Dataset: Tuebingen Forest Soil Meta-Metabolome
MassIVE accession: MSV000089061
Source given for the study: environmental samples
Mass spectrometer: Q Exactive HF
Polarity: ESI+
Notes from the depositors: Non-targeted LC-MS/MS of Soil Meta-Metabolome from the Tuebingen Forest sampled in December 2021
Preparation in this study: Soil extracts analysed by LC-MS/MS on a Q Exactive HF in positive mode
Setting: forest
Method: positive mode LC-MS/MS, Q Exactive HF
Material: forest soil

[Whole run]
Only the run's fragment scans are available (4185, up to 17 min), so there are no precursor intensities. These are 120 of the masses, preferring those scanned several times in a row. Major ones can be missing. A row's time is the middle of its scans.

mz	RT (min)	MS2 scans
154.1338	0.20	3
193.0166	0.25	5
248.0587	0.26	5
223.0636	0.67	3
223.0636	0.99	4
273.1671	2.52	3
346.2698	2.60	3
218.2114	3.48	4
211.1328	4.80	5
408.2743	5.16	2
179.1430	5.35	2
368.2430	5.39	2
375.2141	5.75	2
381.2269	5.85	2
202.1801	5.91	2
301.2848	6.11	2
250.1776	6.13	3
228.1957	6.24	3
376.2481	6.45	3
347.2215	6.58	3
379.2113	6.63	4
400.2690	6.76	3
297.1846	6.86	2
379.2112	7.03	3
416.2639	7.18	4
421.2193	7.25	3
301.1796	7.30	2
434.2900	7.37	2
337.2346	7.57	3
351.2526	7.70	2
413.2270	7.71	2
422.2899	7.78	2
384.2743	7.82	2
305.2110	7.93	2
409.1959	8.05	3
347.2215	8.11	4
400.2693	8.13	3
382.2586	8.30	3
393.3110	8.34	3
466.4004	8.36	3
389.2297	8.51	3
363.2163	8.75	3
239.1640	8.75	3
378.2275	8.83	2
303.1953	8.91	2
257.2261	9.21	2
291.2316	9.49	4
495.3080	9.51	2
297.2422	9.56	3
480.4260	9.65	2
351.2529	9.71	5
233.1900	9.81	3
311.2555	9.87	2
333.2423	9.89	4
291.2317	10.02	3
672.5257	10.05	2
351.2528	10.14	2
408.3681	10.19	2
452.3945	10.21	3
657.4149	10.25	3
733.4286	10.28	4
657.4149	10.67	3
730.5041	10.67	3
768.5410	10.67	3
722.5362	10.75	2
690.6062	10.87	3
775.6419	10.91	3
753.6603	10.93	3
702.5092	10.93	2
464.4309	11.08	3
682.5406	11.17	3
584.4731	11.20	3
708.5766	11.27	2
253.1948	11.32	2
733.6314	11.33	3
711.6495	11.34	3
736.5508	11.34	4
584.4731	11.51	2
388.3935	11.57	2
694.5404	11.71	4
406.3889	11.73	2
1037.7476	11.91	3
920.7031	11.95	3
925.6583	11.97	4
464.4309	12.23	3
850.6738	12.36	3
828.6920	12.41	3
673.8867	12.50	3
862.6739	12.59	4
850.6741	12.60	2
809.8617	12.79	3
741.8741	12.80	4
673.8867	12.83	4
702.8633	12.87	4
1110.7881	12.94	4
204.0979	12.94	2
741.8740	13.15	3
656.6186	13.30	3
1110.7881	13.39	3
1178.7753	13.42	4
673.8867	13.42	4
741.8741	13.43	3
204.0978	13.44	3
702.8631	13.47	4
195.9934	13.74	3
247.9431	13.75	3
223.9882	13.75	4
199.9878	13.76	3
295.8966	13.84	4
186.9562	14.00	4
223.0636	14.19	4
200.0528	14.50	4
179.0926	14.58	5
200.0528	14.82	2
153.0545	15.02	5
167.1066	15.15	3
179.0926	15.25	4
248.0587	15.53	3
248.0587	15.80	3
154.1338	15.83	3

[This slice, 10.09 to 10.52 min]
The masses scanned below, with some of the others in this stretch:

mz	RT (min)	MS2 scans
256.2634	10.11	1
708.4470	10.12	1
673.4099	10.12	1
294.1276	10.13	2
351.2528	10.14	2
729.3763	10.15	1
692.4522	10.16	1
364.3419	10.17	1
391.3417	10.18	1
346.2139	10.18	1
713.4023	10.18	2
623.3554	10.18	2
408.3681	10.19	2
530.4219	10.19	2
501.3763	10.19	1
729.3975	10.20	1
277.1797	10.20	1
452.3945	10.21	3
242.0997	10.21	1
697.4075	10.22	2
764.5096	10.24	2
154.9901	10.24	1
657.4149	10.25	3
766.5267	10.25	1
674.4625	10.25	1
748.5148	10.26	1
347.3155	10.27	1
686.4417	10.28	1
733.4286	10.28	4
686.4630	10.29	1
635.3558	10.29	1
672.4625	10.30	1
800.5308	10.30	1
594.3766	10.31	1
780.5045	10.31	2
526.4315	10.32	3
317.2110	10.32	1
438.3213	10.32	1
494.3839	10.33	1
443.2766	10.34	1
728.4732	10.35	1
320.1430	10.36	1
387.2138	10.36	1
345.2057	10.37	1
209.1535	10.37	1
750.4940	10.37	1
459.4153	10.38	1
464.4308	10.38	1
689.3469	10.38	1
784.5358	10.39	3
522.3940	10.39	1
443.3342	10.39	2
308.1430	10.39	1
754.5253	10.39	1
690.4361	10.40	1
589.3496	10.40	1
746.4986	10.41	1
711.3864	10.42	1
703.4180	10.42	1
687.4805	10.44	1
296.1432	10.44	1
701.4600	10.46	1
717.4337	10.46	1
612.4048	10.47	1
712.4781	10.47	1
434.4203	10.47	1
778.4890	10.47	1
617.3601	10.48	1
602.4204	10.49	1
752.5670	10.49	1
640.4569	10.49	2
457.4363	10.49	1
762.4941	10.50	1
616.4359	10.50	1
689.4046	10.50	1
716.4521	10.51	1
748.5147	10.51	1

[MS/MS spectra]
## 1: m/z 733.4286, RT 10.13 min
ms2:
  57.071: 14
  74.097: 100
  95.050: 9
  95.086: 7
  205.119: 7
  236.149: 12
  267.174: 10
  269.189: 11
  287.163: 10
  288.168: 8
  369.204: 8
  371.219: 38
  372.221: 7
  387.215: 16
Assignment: By mass alone: 95.086 C7H11+, 95.050 C6H7O+.

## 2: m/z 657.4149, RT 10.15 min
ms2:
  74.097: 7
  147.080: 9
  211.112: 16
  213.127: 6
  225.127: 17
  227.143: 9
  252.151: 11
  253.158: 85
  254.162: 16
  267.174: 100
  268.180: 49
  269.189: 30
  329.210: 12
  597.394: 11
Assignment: Ion formula probably C42H57O6+. Another ion of the same compound would help confirm this. (p = 0.76).
Peaks: 597.394 = C40H53O4+ (loss of C2H4O2); 267.174 = C19H23O+; 253.158 = C18H21O+; 252.151 = C18H20O+•; 227.143 = C16H19O+; 225.127 = C16H17O+; 213.127 = C15H17O+; 211.112 = C15H15O+; 147.080 = C10H11O+

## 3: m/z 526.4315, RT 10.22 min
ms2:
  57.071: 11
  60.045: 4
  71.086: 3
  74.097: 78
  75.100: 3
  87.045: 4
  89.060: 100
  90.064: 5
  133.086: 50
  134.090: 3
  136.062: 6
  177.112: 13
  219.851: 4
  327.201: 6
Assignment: Ion formula probably C27H60NO8+. (p = 0.62).
Peaks: 57.071 = C4H9+

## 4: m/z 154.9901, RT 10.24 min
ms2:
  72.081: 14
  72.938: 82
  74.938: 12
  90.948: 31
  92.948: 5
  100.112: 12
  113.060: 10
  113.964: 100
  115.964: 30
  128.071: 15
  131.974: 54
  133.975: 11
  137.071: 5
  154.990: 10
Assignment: Likely inorganic or metal-containing ion. (p = 0.80)

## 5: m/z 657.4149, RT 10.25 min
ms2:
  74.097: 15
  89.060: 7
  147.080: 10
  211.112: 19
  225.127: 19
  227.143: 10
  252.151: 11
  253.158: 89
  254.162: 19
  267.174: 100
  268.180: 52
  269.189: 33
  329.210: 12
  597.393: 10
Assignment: Ion formula probably C42H57O6+. Another ion of the same compound would help confirm this. (p = 0.72).
Peaks: 267.174 = C19H23O+; 253.158 = C18H21O+; 252.151 = C18H20O+•; 227.143 = C16H19O+; 225.127 = C16H17O+; 211.112 = C15H15O+; 147.080 = C10H11O+

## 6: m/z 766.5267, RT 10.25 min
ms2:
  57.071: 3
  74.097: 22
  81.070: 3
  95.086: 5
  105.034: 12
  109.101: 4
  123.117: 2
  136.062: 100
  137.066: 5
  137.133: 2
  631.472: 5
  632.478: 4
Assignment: By mass alone: 136.062 C5H6N5+, 95.086 C7H11+. Often a marker: 136.062 (protonated adenine); isomers are possible.

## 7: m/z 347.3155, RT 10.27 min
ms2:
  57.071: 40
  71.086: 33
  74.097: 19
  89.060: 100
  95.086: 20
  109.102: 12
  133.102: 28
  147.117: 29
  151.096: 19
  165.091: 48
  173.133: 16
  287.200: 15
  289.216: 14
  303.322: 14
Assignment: C20H43O4+; most likely C20H42O4 as [M+H]+. No structure assigned. (p = 0.80). Likely class: Organooxygen compounds.
Candidates for C20H42O4 [M+H]+, with the chance of each: 2-[2-(2-tetradecoxyethoxy)ethoxy]ethanol, CCCCCCCCCCCCCCOCCOCCOCCO (38%); 1-[2-(2-hydroxyethoxy)ethoxy]hexadecan-2-ol, CCCCCCCCCCCCCCC(O)COCCOCCO (5%); not listed (57%)
Peaks: 151.096 = C6H15O4+; 147.117 = C11H15+; 109.102 = C8H13+; 95.086 = C7H11+; 71.086 = C5H11+; 57.071 = C4H9+

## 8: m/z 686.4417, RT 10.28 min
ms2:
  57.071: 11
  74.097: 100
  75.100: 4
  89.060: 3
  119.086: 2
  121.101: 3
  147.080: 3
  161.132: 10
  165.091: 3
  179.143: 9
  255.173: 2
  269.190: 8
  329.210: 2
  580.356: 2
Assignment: By mass alone: 161.132 C12H17+, 74.097 C4H12N+.

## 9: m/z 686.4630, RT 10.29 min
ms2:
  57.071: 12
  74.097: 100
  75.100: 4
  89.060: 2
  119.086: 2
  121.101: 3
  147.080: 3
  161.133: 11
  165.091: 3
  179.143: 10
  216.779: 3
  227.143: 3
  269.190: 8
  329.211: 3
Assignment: Ion formula probably C40H64NO8+. Another ion of the same compound would help confirm this. (p = 0.53).
Peaks: 269.190 = C19H25O+; 179.143 = C12H19O+; 161.133 = C12H17+; 74.097 = C4H12N+; 57.071 = C4H9+

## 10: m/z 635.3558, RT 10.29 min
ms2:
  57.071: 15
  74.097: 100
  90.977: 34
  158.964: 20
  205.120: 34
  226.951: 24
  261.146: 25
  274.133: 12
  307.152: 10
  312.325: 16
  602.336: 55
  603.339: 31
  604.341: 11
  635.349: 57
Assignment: No confident match or formula.

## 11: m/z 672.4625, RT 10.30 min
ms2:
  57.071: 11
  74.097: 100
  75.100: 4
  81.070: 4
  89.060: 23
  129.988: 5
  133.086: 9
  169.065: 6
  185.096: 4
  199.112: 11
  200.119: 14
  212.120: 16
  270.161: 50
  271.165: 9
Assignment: By mass alone: 89.060 C4H9O2+. Often a marker: 89.060 (polyethylene glycol unit); isomers are possible.

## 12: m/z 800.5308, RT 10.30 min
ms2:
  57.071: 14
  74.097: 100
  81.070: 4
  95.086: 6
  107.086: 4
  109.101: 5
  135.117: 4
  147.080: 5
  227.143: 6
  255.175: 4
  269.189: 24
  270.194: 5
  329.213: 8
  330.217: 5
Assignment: By mass alone: 147.080 C10H11O+, 95.086 C7H11+.

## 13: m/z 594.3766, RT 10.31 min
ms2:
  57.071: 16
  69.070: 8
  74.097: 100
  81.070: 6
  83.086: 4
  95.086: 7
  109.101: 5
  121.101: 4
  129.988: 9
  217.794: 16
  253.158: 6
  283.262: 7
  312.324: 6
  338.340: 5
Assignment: By mass alone: 109.101 C8H13+, 95.086 C7H11+, 81.070 C6H9+, 69.070 C5H9+.

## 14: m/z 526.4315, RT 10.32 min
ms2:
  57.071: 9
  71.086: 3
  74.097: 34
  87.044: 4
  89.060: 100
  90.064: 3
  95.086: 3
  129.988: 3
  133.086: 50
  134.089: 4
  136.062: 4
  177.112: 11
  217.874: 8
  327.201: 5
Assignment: Ion formula probably C27H60NO8+. (p = 0.62).
Peaks: 327.201 = C14H31O8+; 87.044 = C4H7O2+; 57.071 = C4H9+

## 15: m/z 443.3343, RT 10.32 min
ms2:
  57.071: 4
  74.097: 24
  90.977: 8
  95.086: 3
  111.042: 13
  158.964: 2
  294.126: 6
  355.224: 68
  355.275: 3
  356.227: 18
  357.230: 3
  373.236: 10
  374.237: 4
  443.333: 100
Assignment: Ion formula probably C23H48NaO6+. This scan alone may not settle the call.

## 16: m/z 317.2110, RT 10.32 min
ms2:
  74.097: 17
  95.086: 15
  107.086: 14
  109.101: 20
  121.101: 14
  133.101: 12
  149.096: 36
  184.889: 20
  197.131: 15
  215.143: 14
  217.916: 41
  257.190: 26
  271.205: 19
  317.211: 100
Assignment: C20H29O3+; most likely C20H28O3 as [M+H]+. No structure assigned. (p = 0.87).
Candidates for C20H28O3 [M+H]+, with the chance of each: C=CC1(C)C=C2C(=O)CC3C(C)(C(=O)O)CCCC3(C)C2CC1 (7%); C=CC1(C)CC2CCC3C(C)(C(=O)O)CCCC3(C)C2=CC1=O (5%); not listed (88%)
Peaks: 317.211 = C20H29O3+ (precursor); 257.190 = C18H25O+ (loss of C2H4O2); 215.143 = C15H19O+; 149.096 = C10H13O+; 109.101 = C8H13+; 107.086 = C8H11+; 95.086 = C7H11+

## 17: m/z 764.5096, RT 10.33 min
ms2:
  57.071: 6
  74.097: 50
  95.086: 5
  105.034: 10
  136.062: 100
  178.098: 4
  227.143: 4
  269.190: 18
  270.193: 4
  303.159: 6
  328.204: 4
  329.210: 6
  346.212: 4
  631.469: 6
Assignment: By mass alone: 136.062 C5H6N5+, 74.097 C4H12N+. Often a marker: 136.062 (protonated adenine); isomers are possible.

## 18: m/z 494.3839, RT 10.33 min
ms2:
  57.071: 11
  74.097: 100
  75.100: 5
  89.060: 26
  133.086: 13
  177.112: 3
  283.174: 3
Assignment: Ion formula probably C29H52NO5+. (p = 0.51).
Peaks: 74.097 = C4H12N+; 57.071 = C4H9+

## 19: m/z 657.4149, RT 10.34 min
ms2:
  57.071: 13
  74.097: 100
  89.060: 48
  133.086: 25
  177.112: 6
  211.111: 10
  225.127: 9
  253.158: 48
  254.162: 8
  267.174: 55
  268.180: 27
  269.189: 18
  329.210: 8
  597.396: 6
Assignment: C42H57O6+; most likely C42H56O6 as [M+H]+. No structure assigned. This scan alone may not settle the call. (p = 0.90).
Candidates for C42H56O6 [M+H]+, with the chance of each: Hispidanin B, C=C1CCC2C(C)(C)CCCC2(C(=O)O)C1CC1C(C)=CCCC12C(=O)Oc1ccc3c(c12)C(OC(C)=O)CC1C(C)(C)CCCC31C (15%); CC(=O)OC1CC2C(C)(C)CCCC2(C)c2ccc3c(c21)C1(CCC=C(C)C1CC1C2(C)CCC4C(C)(C)CCCC41C(=O)O2)C(=O)O3 (4%); not listed (81%)
Peaks: 597.396 = C40H53O4+ (loss of C2H4O2); 267.174 = C19H23O+; 253.158 = C18H21O+; 225.127 = C16H17O+; 211.111 = C15H15O+; 57.071 = C4H9+

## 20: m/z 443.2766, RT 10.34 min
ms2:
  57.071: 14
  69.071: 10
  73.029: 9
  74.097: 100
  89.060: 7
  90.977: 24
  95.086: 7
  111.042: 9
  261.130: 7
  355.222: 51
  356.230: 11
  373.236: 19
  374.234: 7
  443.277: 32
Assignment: The ion is C25H40NaO5+. Another ion of the same compound would help confirm this.

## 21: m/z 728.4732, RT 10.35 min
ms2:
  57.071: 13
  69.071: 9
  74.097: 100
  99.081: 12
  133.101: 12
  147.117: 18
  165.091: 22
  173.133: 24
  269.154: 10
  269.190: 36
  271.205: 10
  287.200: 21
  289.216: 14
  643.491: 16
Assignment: By mass alone: 173.133 C13H17+, 165.091 C10H13O2+, 147.117 C11H15+, 99.081 C6H11O+.

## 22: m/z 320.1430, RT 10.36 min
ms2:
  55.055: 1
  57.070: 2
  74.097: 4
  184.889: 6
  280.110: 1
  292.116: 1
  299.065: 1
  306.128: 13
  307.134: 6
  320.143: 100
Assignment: By mass alone: 74.097 C4H12N+, 57.070 C4H9+, 55.055 C4H7+.

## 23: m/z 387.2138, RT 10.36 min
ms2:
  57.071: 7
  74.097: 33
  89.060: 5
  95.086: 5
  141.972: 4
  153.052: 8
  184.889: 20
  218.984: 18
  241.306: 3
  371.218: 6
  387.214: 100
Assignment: Ion formula probably C21H32NaO5+. This scan alone may not settle the call.

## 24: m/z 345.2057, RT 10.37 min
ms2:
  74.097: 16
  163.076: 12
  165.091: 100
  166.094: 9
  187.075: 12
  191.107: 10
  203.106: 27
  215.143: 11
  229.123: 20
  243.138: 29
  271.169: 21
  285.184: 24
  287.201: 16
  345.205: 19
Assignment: C21H29O4+; most likely C21H28O4 as [M+H]+. No structure assigned. (p = 0.75).
Peaks: 345.205 = C21H29O4+ (precursor); 287.201 = C19H27O2+ (loss of C2H2O2); 285.184 = C19H25O2+ (loss of C2H4O2); 271.169 = C18H23O2+ (loss of C3H6O2); 243.138 = C16H19O2+; 229.123 = C15H17O2+; 215.143 = C15H19O+; 203.106 = C13H15O2+; 191.107 = C12H15O2+; 187.075 = C12H11O2+; 165.091 = C10H13O2+; 163.076 = C10H11O2+

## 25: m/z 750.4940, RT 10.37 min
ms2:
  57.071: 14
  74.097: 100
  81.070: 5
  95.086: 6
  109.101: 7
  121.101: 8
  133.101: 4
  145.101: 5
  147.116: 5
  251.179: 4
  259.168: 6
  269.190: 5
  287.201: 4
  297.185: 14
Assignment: By mass alone: 109.101 C8H13+, 95.086 C7H11+, 81.070 C6H9+, 74.097 C4H12N+.

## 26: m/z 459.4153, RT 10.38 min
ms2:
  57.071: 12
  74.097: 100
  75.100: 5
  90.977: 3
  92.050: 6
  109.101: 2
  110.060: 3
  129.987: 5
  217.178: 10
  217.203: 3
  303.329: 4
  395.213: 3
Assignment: Tentative formulas, best first: C26H55N2O4+, score 0.20. By mass alone: 92.050 C6H6N+, 74.097 C4H12N+.

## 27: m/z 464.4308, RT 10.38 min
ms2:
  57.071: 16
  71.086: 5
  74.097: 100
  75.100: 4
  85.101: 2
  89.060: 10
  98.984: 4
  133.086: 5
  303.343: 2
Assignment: By mass alone: 89.060 C4H9O2+, 74.097 C4H12N+.

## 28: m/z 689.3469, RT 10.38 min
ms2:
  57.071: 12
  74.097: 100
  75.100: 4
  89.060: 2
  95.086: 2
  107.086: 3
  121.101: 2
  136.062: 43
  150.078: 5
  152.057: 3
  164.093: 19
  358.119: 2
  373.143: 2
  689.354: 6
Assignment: By mass alone: 164.093 C7H10N5+, 150.078 C6H8N5+, 136.062 C5H6N5+. Often a marker: 136.062 (protonated adenine); isomers are possible.

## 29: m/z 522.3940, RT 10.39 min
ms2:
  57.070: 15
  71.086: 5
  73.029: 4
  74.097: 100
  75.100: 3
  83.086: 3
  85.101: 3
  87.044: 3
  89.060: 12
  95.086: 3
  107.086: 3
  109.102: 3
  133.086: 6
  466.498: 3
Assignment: Ion formula probably C34H52NO3+. Another ion of the same compound would help confirm this. (p = 0.75).
Peaks: 74.097 = C4H12N+; 73.029 = C3H5O2+; 71.086 = C5H11+; 57.070 = C4H9+

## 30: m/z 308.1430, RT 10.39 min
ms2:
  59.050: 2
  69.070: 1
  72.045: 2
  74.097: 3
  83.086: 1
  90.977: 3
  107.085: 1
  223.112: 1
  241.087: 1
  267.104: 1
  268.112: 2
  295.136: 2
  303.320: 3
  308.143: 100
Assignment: By mass alone: 83.086 C6H11+, 74.097 C4H12N+, 72.045 C3H6NO+.

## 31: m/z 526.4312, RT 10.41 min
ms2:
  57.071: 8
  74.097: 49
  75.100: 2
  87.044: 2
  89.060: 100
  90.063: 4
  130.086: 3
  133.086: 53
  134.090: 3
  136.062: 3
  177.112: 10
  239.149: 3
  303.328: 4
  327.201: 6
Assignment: Ion formula probably C27H60NO8+. (p = 0.62).
Peaks: 57.071 = C4H9+

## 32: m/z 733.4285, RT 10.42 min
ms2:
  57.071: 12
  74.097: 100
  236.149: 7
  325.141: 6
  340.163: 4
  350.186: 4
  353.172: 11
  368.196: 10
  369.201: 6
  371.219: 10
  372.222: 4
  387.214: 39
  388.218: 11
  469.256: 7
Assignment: Ion formula probably C42H62NaO9+. Some main peaks are unassigned, so the spectrum may be mixed.

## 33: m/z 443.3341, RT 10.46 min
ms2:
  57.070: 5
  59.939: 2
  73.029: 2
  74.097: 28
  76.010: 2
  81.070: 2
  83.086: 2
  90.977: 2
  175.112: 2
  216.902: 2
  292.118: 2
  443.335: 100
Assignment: Ion formula probably C23H48NaO6+.

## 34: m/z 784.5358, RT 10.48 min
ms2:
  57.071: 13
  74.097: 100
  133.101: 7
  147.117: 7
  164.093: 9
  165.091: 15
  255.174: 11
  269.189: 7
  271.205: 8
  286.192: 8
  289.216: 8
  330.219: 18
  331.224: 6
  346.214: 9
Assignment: By mass alone: 164.093 C7H10N5+, 147.117 C11H15+.

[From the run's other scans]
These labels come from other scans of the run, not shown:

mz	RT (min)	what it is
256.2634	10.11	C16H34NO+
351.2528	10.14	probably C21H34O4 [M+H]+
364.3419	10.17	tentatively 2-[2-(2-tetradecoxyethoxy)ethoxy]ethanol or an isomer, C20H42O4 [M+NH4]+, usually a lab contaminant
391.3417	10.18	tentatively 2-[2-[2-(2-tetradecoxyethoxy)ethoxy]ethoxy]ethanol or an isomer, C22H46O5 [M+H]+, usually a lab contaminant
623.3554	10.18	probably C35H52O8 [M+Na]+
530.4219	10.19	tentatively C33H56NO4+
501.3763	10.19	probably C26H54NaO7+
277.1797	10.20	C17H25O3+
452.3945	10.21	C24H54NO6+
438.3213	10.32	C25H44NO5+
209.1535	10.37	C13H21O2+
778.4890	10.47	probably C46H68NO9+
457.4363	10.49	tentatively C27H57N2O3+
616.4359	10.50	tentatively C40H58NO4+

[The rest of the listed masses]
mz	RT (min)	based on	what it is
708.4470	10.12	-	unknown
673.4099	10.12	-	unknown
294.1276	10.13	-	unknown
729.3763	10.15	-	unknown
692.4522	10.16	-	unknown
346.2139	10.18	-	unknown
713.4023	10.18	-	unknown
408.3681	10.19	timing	probably [M+NH4]+ of the molecule that gives 391.3417 (C22H46O5), usually a lab contaminant
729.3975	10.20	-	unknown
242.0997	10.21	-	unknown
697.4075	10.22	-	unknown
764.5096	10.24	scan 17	unknown
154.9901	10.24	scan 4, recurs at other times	probably an inorganic or metal-containing ion (perhaps background, or a peak's tail)
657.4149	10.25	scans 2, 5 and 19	probably C42H56O6 [M+H]+
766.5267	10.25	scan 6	unknown
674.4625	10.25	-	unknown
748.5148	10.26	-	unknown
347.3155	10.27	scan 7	probably C20H42O4 [M+H]+
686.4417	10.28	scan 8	unknown
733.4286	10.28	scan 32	tentatively C42H62NaO9+ (the spectrum may be mixed)
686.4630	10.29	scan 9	tentatively C40H64NO8+
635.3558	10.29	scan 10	unknown
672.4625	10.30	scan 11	unknown
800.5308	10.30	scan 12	unknown
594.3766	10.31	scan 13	unknown
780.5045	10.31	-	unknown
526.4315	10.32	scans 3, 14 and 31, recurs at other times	tentatively C27H60NO8+ (perhaps background, or a peak's tail)
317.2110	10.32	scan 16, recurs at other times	probably C20H28O3 [M+H]+ (perhaps background, or a peak's tail)
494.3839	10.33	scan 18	tentatively C29H52NO5+
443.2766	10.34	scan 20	probably C25H40NaO5+
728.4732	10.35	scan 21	unknown
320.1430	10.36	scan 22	unknown
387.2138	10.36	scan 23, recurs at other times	tentatively C21H32NaO5+ (perhaps background, or a peak's tail)
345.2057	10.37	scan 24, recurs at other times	probably C21H28O4 [M+H]+ (perhaps background, or a peak's tail)
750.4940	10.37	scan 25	unknown
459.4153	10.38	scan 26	unknown
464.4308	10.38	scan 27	unknown
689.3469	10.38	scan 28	unknown
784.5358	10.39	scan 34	unknown
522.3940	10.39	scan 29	tentatively C34H52NO3+
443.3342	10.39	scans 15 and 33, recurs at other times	tentatively C23H48NaO6+ (perhaps background, or a peak's tail)
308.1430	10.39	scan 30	unknown
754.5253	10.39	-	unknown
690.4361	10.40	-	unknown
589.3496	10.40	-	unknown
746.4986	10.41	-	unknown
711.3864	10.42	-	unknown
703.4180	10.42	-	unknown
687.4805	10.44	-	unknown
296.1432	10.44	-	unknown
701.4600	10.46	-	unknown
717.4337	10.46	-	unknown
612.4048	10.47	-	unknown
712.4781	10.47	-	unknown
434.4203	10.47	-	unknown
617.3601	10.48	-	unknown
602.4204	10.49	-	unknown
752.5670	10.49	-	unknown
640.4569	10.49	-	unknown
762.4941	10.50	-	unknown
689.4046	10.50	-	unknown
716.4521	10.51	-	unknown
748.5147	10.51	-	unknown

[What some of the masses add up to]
- At 10.18 min, 2 masses probably come from one molecule, tentatively 2-[2-[2-(2-tetradecoxyethoxy)ethoxy]ethoxy]ethanol or an isomer (C22H46O5), usually a lab contaminant: 391.3417 [M+H]+ and 408.3681 [M+NH4]+.